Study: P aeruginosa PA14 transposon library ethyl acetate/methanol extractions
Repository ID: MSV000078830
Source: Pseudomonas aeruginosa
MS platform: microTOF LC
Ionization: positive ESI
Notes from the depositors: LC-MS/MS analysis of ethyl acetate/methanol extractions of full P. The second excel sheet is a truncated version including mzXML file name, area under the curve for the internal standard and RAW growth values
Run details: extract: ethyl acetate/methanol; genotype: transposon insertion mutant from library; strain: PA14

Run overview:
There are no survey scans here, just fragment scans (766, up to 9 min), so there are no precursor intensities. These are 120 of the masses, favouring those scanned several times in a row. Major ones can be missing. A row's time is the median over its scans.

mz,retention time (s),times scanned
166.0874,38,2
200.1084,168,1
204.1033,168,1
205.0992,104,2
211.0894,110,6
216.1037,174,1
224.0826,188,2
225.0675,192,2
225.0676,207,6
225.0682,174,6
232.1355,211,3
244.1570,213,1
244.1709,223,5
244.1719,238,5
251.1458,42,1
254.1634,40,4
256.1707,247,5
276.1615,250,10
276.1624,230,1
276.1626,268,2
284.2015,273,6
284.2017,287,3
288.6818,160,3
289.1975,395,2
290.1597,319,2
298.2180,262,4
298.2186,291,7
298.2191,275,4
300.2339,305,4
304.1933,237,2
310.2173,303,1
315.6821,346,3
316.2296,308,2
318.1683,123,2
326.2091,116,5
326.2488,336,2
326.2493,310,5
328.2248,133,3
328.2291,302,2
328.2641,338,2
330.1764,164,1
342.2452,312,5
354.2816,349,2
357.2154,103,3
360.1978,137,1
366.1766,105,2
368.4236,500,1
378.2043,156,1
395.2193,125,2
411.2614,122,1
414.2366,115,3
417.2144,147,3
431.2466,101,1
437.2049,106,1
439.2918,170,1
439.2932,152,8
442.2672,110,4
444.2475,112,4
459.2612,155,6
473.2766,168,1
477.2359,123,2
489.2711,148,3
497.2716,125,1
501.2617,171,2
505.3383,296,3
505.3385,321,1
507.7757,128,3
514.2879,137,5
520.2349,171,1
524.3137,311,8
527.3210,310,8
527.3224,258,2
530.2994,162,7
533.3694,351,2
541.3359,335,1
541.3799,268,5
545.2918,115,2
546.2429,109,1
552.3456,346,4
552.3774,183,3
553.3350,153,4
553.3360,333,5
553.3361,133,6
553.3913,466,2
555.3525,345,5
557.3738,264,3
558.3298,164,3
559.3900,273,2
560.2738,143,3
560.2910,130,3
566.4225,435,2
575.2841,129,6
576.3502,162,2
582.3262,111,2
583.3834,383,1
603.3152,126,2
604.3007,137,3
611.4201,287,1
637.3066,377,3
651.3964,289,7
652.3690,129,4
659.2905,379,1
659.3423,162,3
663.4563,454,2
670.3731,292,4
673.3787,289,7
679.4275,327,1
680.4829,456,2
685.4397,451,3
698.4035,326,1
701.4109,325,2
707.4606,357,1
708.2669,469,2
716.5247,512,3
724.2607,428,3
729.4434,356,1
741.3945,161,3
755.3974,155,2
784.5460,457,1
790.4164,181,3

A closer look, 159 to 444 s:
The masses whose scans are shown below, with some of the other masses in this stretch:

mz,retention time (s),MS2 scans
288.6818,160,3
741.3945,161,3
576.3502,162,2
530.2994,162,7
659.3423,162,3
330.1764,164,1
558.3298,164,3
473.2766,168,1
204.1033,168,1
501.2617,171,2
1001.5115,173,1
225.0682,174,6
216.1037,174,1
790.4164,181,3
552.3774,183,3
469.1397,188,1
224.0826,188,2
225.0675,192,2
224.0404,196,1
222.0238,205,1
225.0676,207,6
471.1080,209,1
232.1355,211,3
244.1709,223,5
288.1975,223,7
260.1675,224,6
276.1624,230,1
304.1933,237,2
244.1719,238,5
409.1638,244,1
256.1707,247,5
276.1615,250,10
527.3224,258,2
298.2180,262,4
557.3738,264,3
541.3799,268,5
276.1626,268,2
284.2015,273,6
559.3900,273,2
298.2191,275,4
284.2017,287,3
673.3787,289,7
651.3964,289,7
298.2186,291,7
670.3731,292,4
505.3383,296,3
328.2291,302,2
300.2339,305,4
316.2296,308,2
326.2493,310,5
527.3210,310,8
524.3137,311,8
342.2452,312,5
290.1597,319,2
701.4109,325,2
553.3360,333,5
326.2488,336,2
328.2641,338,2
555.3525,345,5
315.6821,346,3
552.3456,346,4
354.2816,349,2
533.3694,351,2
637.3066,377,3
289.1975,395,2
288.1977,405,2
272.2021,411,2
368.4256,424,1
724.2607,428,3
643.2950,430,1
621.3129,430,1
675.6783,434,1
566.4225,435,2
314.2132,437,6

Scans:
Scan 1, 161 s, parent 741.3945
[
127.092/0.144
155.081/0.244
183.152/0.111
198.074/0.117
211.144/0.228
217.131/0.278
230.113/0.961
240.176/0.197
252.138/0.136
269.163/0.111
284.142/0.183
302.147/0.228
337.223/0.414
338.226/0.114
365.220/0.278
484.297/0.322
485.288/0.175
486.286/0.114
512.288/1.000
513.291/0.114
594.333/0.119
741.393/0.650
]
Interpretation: Tentatively CCC(C)C(NC(=O)C1CCCN1C(=O)CNC(=O)C1CCCN1C(=O)C(N)Cc1ccccc1)C(=O)N1CCCC1C(=O)NC(CC(N)=O)C(=O)O or a related isomer (C36H52N8O9, [M+H]+). Confidence 0.60.
Assigned peaks: 155.081 C7H11N2O2+; 217.131 C8H17N4O3+; 252.138 C17H18NO+; 741.393 C36H53N8O9+ (precursor)

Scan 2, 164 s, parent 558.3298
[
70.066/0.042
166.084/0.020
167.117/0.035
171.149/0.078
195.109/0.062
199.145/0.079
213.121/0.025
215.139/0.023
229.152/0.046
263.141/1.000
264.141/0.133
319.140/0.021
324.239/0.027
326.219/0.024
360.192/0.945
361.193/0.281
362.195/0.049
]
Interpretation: Likely CC(C)C(N)C(=O)NC(C(=O)N1CCCC1C(=O)N1CCCC1C(=O)NC(Cc1ccccc1)C(=O)O)C(C)C or a close isomer (C29H43N5O6, [M+H]+). Confidence 0.77.
Assigned peaks: 70.066 C4H8N+; 171.149 C9H19N2O+; 195.109 C5H15N4O4+; 199.145 C10H19N2O2+; 229.152 C11H21N2O3+; 360.192 C19H26N3O4+

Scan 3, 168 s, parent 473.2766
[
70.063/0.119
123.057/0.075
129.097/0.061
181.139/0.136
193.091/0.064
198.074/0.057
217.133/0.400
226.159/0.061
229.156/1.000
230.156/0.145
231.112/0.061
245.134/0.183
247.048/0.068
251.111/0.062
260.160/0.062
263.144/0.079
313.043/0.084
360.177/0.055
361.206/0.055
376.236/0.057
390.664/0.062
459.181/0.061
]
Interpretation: Likely formula C25H36N4O5 ([M+H]+, ion C25H37N4O5+). This scan alone may not settle the call. Confidence 0.89.
Assigned peaks: 70.063 C4H8N+; 123.057 C6H7N2O+; 193.091 C5H13N4O4+; 217.133 C13H17N2O+; 226.159 C16H20N+; 229.156 C11H21N2O3+; 231.112 C13H15N2O2+; 245.134 C19H17+; 260.160 C11H22N3O4+; 263.144 C19H19O+; 360.177 C20H26NO5+; 361.206 C22H25N4O+
Ranked candidates for C25H36N4O5 [M+H]+: CCC(C)C(NC(=O)C1CCCN1C(=O)C(Cc1ccccc1)NC(=O)C1CCCN1)C(=O)O (in silico), p=15%; CC(C)CC(NC(=O)C1CCCN1C(=O)C(Cc1ccccc1)NC(=O)C1CCCN1)C(=O)O (in silico), p=3%; none of these, p=82%

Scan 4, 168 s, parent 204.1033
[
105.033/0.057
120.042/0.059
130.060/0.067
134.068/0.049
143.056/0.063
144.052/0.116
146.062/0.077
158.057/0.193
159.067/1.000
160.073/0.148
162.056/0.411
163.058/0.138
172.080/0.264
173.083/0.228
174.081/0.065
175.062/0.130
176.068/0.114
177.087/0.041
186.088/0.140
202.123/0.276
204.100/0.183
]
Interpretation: Likely formula C12H13NO2 ([M+H]+, ion C12H14NO2+). This scan alone may not settle the call. Confidence 0.72.
Assigned peaks: 105.033 C7H5O+ (loss of C5H9NO); 162.056 C9H8NO2+ (loss of C3H6); 204.100 C12H14NO2+ (precursor)

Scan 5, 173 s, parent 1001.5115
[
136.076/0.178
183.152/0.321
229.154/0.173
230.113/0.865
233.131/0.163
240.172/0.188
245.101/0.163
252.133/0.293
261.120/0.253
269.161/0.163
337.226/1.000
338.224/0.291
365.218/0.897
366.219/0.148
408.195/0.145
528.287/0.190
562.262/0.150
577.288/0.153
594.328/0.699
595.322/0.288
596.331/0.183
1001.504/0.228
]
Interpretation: Tentative composition C50H69N10O12+. Confidence 0.67.
Assigned peaks: 136.076 C8H10NO+; 233.131 C18H17+; 1001.504 C50H69N10O12+ (precursor)
Ranked candidates for C50H68N10O12 [M+H]+: CCC(C)C(NC(=O)C1CCCN1C(=O)CNC(=O)C1CCCN1C(=O)C(Cc1ccccc1)NC(=O)C1CCCN1C(=O)C(N)Cc1ccc(O)cc1)C(=O)N1CCCC1C(=O)NC(CC(N)=O)C(=O)O, p=21%; none of these, p=79%

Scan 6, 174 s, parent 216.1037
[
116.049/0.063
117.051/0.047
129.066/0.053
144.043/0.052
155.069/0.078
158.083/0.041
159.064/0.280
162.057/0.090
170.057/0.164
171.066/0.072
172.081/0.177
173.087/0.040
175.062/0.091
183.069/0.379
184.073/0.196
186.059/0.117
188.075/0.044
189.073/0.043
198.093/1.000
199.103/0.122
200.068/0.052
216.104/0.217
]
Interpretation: Tentative composition C13H14NO2+. Confidence 0.73.
Assigned peaks: 116.049 C8H6N+; 144.043 C9H6NO+ (loss of C4H8O); 162.057 C9H8NO2+ (loss of C4H6); 198.093 C13H12NO+ (loss of H2O); 216.104 C13H14NO2+ (precursor)

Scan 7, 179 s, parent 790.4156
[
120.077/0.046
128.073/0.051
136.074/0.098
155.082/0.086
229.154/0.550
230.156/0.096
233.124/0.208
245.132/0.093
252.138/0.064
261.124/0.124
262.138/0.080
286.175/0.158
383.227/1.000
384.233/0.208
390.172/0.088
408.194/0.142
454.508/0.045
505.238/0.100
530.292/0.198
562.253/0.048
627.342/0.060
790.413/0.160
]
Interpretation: Tentatively CCC(C)C(NC(=O)C1CCCN1C(=O)CNC(=O)C1CCCN1C(=O)C(Cc1ccccc1)NC(=O)C1CCCN1C(=O)C(N)Cc1ccc(O)cc1)C(=O)O or a related isomer (C41H55N7O9, [M+H]+). Confidence 0.68.
Assigned peaks: 120.077 C3H10N3O2+; 155.082 C7H11N2O2+; 229.154 C11H21N2O3+; 233.124 C8H17N4O4+; 245.132 C19H17+; 252.138 C17H18NO+; 261.124 C14H17N2O3+; 262.138 C10H20N3O5+; 790.413 C41H56N7O9+ (precursor)

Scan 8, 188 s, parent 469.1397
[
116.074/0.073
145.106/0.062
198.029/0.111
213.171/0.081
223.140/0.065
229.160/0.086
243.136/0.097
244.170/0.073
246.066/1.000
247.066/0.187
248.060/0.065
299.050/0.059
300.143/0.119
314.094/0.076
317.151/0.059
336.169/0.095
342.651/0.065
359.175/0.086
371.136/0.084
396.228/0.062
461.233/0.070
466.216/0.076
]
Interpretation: Likely phenazine-1-carboxamide, NC(=O)c1cccc2nc3ccccc3nc12 (C13H9N3O, [2M+Na]+). Confidence 0.89. Likely class: Diazanaphthalenes. Another ion of the same compound would help confirm this.

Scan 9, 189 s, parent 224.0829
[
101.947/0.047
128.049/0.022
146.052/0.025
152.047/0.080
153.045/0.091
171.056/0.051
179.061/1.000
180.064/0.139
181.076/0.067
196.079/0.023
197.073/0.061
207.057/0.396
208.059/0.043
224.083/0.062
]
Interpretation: Appears at about the same time as scan 8, and together they fit one molecule, C13H9N3O, as [2M+Na]+ there and [M+H]+ here. The ion is then C13H10N3O+.
Assigned peaks: 171.056 C10H7N2O+ (loss of C3H3N); 179.061 C12H7N2+ (loss of CH3NO); 181.076 C12H9N2+ (loss of HNCO); 197.073 C12H9N2O+ (loss of HCN); 207.057 C13H7N2O+ (loss of NH3); 224.083 C13H10N3O+ (precursor)
Ranked candidates for C13H9N3O [M+H]+: phenazine-1-carboxamide, NC(=O)c1cccc2nc3ccccc3nc12, p=44%; none of these, p=56%

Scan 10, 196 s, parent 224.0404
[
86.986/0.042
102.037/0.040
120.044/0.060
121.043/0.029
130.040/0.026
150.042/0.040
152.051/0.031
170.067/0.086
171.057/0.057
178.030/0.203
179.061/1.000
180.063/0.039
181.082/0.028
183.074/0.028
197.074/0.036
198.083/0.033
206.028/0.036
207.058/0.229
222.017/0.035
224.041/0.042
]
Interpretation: Tentative composition C10H10NO3S+. This scan alone may not settle the call. Much of the strong signal is not assigned to this ion.

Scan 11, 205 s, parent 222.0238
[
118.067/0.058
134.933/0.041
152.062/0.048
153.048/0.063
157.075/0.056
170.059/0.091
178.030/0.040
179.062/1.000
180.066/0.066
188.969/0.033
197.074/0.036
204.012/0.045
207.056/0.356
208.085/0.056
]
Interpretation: Likely calcium adduct ion: CaC9H12NOS+. Confidence 0.74.

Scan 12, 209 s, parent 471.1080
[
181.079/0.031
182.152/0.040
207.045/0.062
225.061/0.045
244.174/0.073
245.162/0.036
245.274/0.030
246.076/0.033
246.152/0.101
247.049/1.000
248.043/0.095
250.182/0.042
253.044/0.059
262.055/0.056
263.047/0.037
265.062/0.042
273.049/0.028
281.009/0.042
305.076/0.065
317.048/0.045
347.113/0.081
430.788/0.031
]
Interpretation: Tentative composition C26H16N4NaO4+. This scan alone may not settle the call. Confidence 0.90.

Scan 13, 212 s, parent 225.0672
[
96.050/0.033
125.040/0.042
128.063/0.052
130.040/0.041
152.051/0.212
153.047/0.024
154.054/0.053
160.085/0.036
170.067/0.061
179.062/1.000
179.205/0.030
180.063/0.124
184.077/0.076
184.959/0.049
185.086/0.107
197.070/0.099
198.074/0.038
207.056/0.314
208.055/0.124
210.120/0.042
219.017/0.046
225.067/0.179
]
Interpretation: Best structure, with high confidence: phenazine-1-carboxylic acid, O=C(O)c1cccc2nc3ccccc3nc12 (C13H8N2O2, [M+H]+). Confidence 0.96. Likely class: Diazanaphthalenes.
Assigned peaks: 152.051 C11H6N+ (loss of C2H3NO2); 179.062 C12H7N2+ (loss of CH2O2); 197.070 C12H9N2O+ (loss of CO); 207.056 C13H7N2O+ (loss of H2O); 225.067 C13H9N2O2+ (precursor)
Ranked candidates for C13H8N2O2 [M+H]+: phenazine-1-carboxylic acid, O=C(O)c1cccc2nc3ccccc3nc12, p=96%; none of these, p=4%

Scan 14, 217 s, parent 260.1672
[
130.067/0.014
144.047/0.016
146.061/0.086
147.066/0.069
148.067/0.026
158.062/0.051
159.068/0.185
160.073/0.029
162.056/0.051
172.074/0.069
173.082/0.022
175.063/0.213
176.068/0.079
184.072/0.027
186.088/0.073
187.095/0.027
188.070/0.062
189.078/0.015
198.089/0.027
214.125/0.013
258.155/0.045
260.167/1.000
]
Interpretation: Likely calcium adduct ion: CaC15H26N+. Confidence 0.53.

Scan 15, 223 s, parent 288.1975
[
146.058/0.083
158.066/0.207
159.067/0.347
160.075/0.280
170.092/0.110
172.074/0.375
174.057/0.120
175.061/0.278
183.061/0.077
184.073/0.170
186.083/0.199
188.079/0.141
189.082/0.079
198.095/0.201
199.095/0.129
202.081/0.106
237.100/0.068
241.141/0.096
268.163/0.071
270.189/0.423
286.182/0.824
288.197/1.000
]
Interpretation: Composition C18H26NO2+; not identified further.

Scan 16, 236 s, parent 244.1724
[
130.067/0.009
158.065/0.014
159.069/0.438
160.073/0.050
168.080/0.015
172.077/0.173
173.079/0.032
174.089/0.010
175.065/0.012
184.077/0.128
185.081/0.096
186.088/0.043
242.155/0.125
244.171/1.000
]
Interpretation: Likely HHQ, CCCCCCCc1cc(=O)c2ccccc2[nH]1 (C16H21NO, [M+H]+). This scan alone may not settle the call. Confidence 0.87.
Assigned peaks: 172.077 C11H10NO+ from *CCc1cc(=O)c2ccccc2[nH]1; 244.171 C16H22NO+ (precursor)
Ranked candidates for C16H21NO [M+H]+: HHQ, CCCCCCCc1cc(=O)c2ccccc2[nH]1, p=87%; none of these, p=13%

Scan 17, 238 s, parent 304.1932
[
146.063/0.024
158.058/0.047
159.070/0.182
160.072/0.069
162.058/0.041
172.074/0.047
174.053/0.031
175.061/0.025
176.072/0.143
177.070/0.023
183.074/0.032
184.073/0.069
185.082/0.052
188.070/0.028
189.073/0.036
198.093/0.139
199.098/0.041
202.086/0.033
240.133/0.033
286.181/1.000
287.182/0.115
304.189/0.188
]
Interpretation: Tentative composition C18H26NO3+. Confidence 0.61.
Assigned peaks: 158.058 C10H8NO+; 172.074 C11H10NO+; 176.072 C10H10NO2+; 286.181 C18H24NO2+ (loss of H2O); 304.189 C18H26NO3+ (precursor)

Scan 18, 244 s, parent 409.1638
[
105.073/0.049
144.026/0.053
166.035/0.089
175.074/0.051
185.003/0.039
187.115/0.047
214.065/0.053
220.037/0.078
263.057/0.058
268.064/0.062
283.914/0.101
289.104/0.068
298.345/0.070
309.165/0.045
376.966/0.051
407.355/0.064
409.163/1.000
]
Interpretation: Composition C22H26NaO6+; not identified further. Another ion of the same compound would help confirm this.

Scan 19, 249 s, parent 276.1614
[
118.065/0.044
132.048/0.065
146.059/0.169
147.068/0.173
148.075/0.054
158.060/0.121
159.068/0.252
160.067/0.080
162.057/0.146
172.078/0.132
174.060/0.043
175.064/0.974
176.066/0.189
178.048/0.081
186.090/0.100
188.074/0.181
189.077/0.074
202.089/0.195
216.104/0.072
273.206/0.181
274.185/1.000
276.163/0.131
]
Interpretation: Tentative composition C16H22NO3+. This scan alone may not settle the call.

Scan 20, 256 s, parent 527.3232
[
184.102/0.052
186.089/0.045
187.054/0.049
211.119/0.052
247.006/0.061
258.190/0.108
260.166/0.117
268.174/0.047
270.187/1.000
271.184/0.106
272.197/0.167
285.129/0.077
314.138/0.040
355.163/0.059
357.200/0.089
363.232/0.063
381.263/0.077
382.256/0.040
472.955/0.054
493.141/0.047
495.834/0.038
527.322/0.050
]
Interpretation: Tentative composition C26H48NaO9+. This scan alone may not settle the call. Much of the strong signal is not assigned to this ion.

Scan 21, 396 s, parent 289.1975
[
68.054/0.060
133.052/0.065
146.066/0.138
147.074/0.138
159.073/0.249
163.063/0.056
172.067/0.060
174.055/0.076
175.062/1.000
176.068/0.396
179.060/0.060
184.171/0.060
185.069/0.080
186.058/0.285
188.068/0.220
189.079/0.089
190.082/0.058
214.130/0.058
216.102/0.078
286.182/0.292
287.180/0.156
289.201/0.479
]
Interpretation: Tentative composition C18H26NO2+. The selected precursor is its M+1 isotope peak.

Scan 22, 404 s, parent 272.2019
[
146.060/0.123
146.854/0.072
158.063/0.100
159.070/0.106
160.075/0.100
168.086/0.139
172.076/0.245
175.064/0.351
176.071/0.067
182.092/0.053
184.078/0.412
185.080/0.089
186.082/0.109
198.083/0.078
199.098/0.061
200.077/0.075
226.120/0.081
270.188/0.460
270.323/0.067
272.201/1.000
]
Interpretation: Likely formula C18H25NO ([M+H]+, ion C18H26NO+).

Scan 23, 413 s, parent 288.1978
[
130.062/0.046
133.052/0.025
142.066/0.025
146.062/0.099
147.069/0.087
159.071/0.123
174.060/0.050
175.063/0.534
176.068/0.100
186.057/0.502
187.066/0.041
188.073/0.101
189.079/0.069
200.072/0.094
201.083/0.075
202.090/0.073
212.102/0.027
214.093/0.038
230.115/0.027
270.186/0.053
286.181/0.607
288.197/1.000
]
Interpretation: Likely magnesium adduct ion: MgC14H29N2ONa+. Confidence 0.58.

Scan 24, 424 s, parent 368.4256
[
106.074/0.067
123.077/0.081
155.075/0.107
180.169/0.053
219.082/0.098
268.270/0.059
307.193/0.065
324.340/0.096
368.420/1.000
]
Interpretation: Tentative composition C25H54N+. This scan alone may not settle the call.

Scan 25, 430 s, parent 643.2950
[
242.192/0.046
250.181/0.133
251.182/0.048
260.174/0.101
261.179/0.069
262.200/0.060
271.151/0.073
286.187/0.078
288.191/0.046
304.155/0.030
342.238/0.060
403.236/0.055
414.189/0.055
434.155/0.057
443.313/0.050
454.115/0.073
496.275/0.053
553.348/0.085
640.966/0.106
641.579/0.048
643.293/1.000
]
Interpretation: Likely formula C33H50O7P2 ([M+Na]+, ion C33H50NaO7P2+). Another ion of the same compound would help confirm this. Confidence 0.80.

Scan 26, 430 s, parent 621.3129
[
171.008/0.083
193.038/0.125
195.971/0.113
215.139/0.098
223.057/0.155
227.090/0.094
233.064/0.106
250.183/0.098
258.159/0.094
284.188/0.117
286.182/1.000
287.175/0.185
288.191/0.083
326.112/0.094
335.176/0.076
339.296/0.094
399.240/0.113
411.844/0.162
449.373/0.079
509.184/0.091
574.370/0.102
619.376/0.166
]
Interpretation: Appears at about the same time as scan 25, and the two masses fit one molecule, C33H50O7P2, as [M+Na]+ there and [M+H]+ here. So this ion is probably C33H51O7P2+.
Assigned peaks: 193.038 C3H15O5P2+; 287.175 C15H28O3P+; 449.373 C32H49O+; 509.184 C25H35O7P2+
Ranked candidates for C33H50O7P2 [M+H]+: CC(C)(C)c1ccc(OP2OCC3(CO2)COP(=O)(Oc2ccc(C(C)(C)C)cc2C(C)(C)C)OC3)c(C(C)(C)C)c1, p=11%; none of these, p=89%

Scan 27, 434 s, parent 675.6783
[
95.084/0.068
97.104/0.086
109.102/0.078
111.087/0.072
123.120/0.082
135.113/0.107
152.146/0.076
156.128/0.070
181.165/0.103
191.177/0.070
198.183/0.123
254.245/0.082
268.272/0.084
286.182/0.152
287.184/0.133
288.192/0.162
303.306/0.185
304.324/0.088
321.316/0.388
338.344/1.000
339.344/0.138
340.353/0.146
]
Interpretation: Composition C44H87N2O2+; not identified further. This scan alone may not settle the call. Confidence 0.94.
Assigned peaks: 95.084 C7H11+; 109.102 C8H13+; 135.113 C5H15N2O2+; 198.183 C12H24NO+; 254.245 C16H32NO+; 303.306 C22H39+; 321.316 C22H41O+; 338.344 C22H44NO+

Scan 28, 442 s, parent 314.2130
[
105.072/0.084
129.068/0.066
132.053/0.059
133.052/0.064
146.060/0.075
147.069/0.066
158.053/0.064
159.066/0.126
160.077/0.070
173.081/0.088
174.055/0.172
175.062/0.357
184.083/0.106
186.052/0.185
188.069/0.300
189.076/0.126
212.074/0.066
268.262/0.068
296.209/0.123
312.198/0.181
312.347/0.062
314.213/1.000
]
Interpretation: Tentative composition C20H28NO2+.

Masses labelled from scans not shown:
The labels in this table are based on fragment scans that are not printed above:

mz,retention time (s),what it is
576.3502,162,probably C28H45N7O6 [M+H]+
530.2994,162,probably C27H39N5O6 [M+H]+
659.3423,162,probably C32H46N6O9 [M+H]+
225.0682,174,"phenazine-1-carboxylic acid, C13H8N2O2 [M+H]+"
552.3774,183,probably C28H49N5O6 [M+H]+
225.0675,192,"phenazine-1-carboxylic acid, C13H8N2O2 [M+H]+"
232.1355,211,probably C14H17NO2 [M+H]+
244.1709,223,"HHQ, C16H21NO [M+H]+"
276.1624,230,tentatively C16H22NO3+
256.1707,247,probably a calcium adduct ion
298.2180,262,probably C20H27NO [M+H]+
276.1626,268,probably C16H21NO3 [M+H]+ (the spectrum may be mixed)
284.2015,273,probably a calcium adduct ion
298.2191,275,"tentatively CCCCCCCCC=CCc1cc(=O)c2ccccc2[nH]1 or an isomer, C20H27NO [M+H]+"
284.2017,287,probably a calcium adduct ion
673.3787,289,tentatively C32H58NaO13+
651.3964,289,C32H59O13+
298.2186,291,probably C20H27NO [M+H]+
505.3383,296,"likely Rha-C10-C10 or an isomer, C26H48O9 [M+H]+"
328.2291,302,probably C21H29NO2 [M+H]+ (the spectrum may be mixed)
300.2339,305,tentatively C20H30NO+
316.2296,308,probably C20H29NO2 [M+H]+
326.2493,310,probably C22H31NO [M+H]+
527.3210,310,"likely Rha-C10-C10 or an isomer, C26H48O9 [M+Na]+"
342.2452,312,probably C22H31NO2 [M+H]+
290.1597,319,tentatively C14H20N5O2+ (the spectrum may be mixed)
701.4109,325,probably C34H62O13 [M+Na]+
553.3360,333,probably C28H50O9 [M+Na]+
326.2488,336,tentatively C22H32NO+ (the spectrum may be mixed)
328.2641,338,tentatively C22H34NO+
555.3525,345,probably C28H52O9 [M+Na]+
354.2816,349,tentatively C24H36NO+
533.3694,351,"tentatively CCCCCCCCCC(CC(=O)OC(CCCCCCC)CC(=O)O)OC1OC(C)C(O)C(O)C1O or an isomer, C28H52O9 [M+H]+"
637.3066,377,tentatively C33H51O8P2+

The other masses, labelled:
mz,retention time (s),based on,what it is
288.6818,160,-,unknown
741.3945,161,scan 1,"tentatively CCC(C)C(NC(=O)C1CCCN1C(=O)CNC(=O)C1CCCN1C(=O)C(N)Cc1ccccc1)C(=O)N1CCCC1C(=O)NC(CC(N)=O)C(=O)O or an isomer, C36H52N8O9 [M+H]+"
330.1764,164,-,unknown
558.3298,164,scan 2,"likely CC(C)C(N)C(=O)NC(C(=O)N1CCCC1C(=O)N1CCCC1C(=O)NC(Cc1ccccc1)C(=O)O)C(C)C or an isomer, C29H43N5O6 [M+H]+"
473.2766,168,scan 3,probably C25H36N4O5 [M+H]+
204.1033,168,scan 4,probably C12H13NO2 [M+H]+
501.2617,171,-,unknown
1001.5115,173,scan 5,tentatively C50H69N10O12+
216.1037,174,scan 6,tentatively C13H14NO2+
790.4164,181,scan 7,"tentatively CCC(C)C(NC(=O)C1CCCN1C(=O)CNC(=O)C1CCCN1C(=O)C(Cc1ccccc1)NC(=O)C1CCCN1C(=O)C(N)Cc1ccc(O)cc1)C(=O)O or an isomer, C41H55N7O9 [M+H]+"
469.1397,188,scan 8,"likely phenazine-1-carboxamide, C13H9N3O [2M+Na]+"
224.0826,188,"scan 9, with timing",probably [M+H]+ of the molecule that gives 469.1397 (likely phenazine-1-carboxamide)
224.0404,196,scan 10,tentatively C10H10NO3S+ (the spectrum may be mixed)
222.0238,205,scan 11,probably a calcium adduct ion
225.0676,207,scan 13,"phenazine-1-carboxylic acid, C13H8N2O2 [M+H]+"
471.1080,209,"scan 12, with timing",probably [2M+Na]+ of the molecule that gives 225.0676 (phenazine-1-carboxylic acid)
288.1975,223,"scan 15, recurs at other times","probably C18H26NO2+ (perhaps background, or a peak's tail)"
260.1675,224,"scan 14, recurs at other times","probably a calcium adduct ion (perhaps background, or a peak's tail)"
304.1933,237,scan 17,tentatively C18H26NO3+
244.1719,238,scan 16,"likely HHQ, C16H21NO [M+H]+"
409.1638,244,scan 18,probably C22H26NaO6+
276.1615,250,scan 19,tentatively C16H22NO3+
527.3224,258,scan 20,tentatively C26H48NaO9+ (the spectrum may be mixed)
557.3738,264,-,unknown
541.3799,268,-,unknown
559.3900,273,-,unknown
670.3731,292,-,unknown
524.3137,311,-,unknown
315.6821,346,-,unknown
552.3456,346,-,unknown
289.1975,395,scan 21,perhaps an isotope peak of C18H26NO2+
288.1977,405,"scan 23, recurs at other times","probably a magnesium adduct ion (perhaps background, or a peak's tail)"
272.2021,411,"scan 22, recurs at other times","probably C18H25NO [M+H]+ (perhaps background, or a peak's tail)"
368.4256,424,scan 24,tentatively C25H54N+
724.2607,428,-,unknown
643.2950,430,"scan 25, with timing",probably [M+Na]+ of the molecule that gives 621.3129 (C33H50O7P2)
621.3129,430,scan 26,probably C33H50O7P2 [M+H]+
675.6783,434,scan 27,probably C44H87N2O2+
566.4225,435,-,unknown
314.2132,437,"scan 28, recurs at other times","tentatively C20H28NO2+ (perhaps background, or a peak's tail)"

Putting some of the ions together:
- At 188 s, 2 masses probably come from one molecule, likely phenazine-1-carboxamide (C13H9N3O): 469.1397 [2M+Na]+ and 224.0826 [M+H]+.
- At 207 s, 2 masses probably come from one molecule, phenazine-1-carboxylic acid (C13H8N2O2): 225.0676 [M+H]+ and 471.1080 [2M+Na]+.
- At 430 s, 2 masses probably come from one molecule, C33H50O7P2: 621.3129 [M+H]+ and 643.2950 [M+Na]+.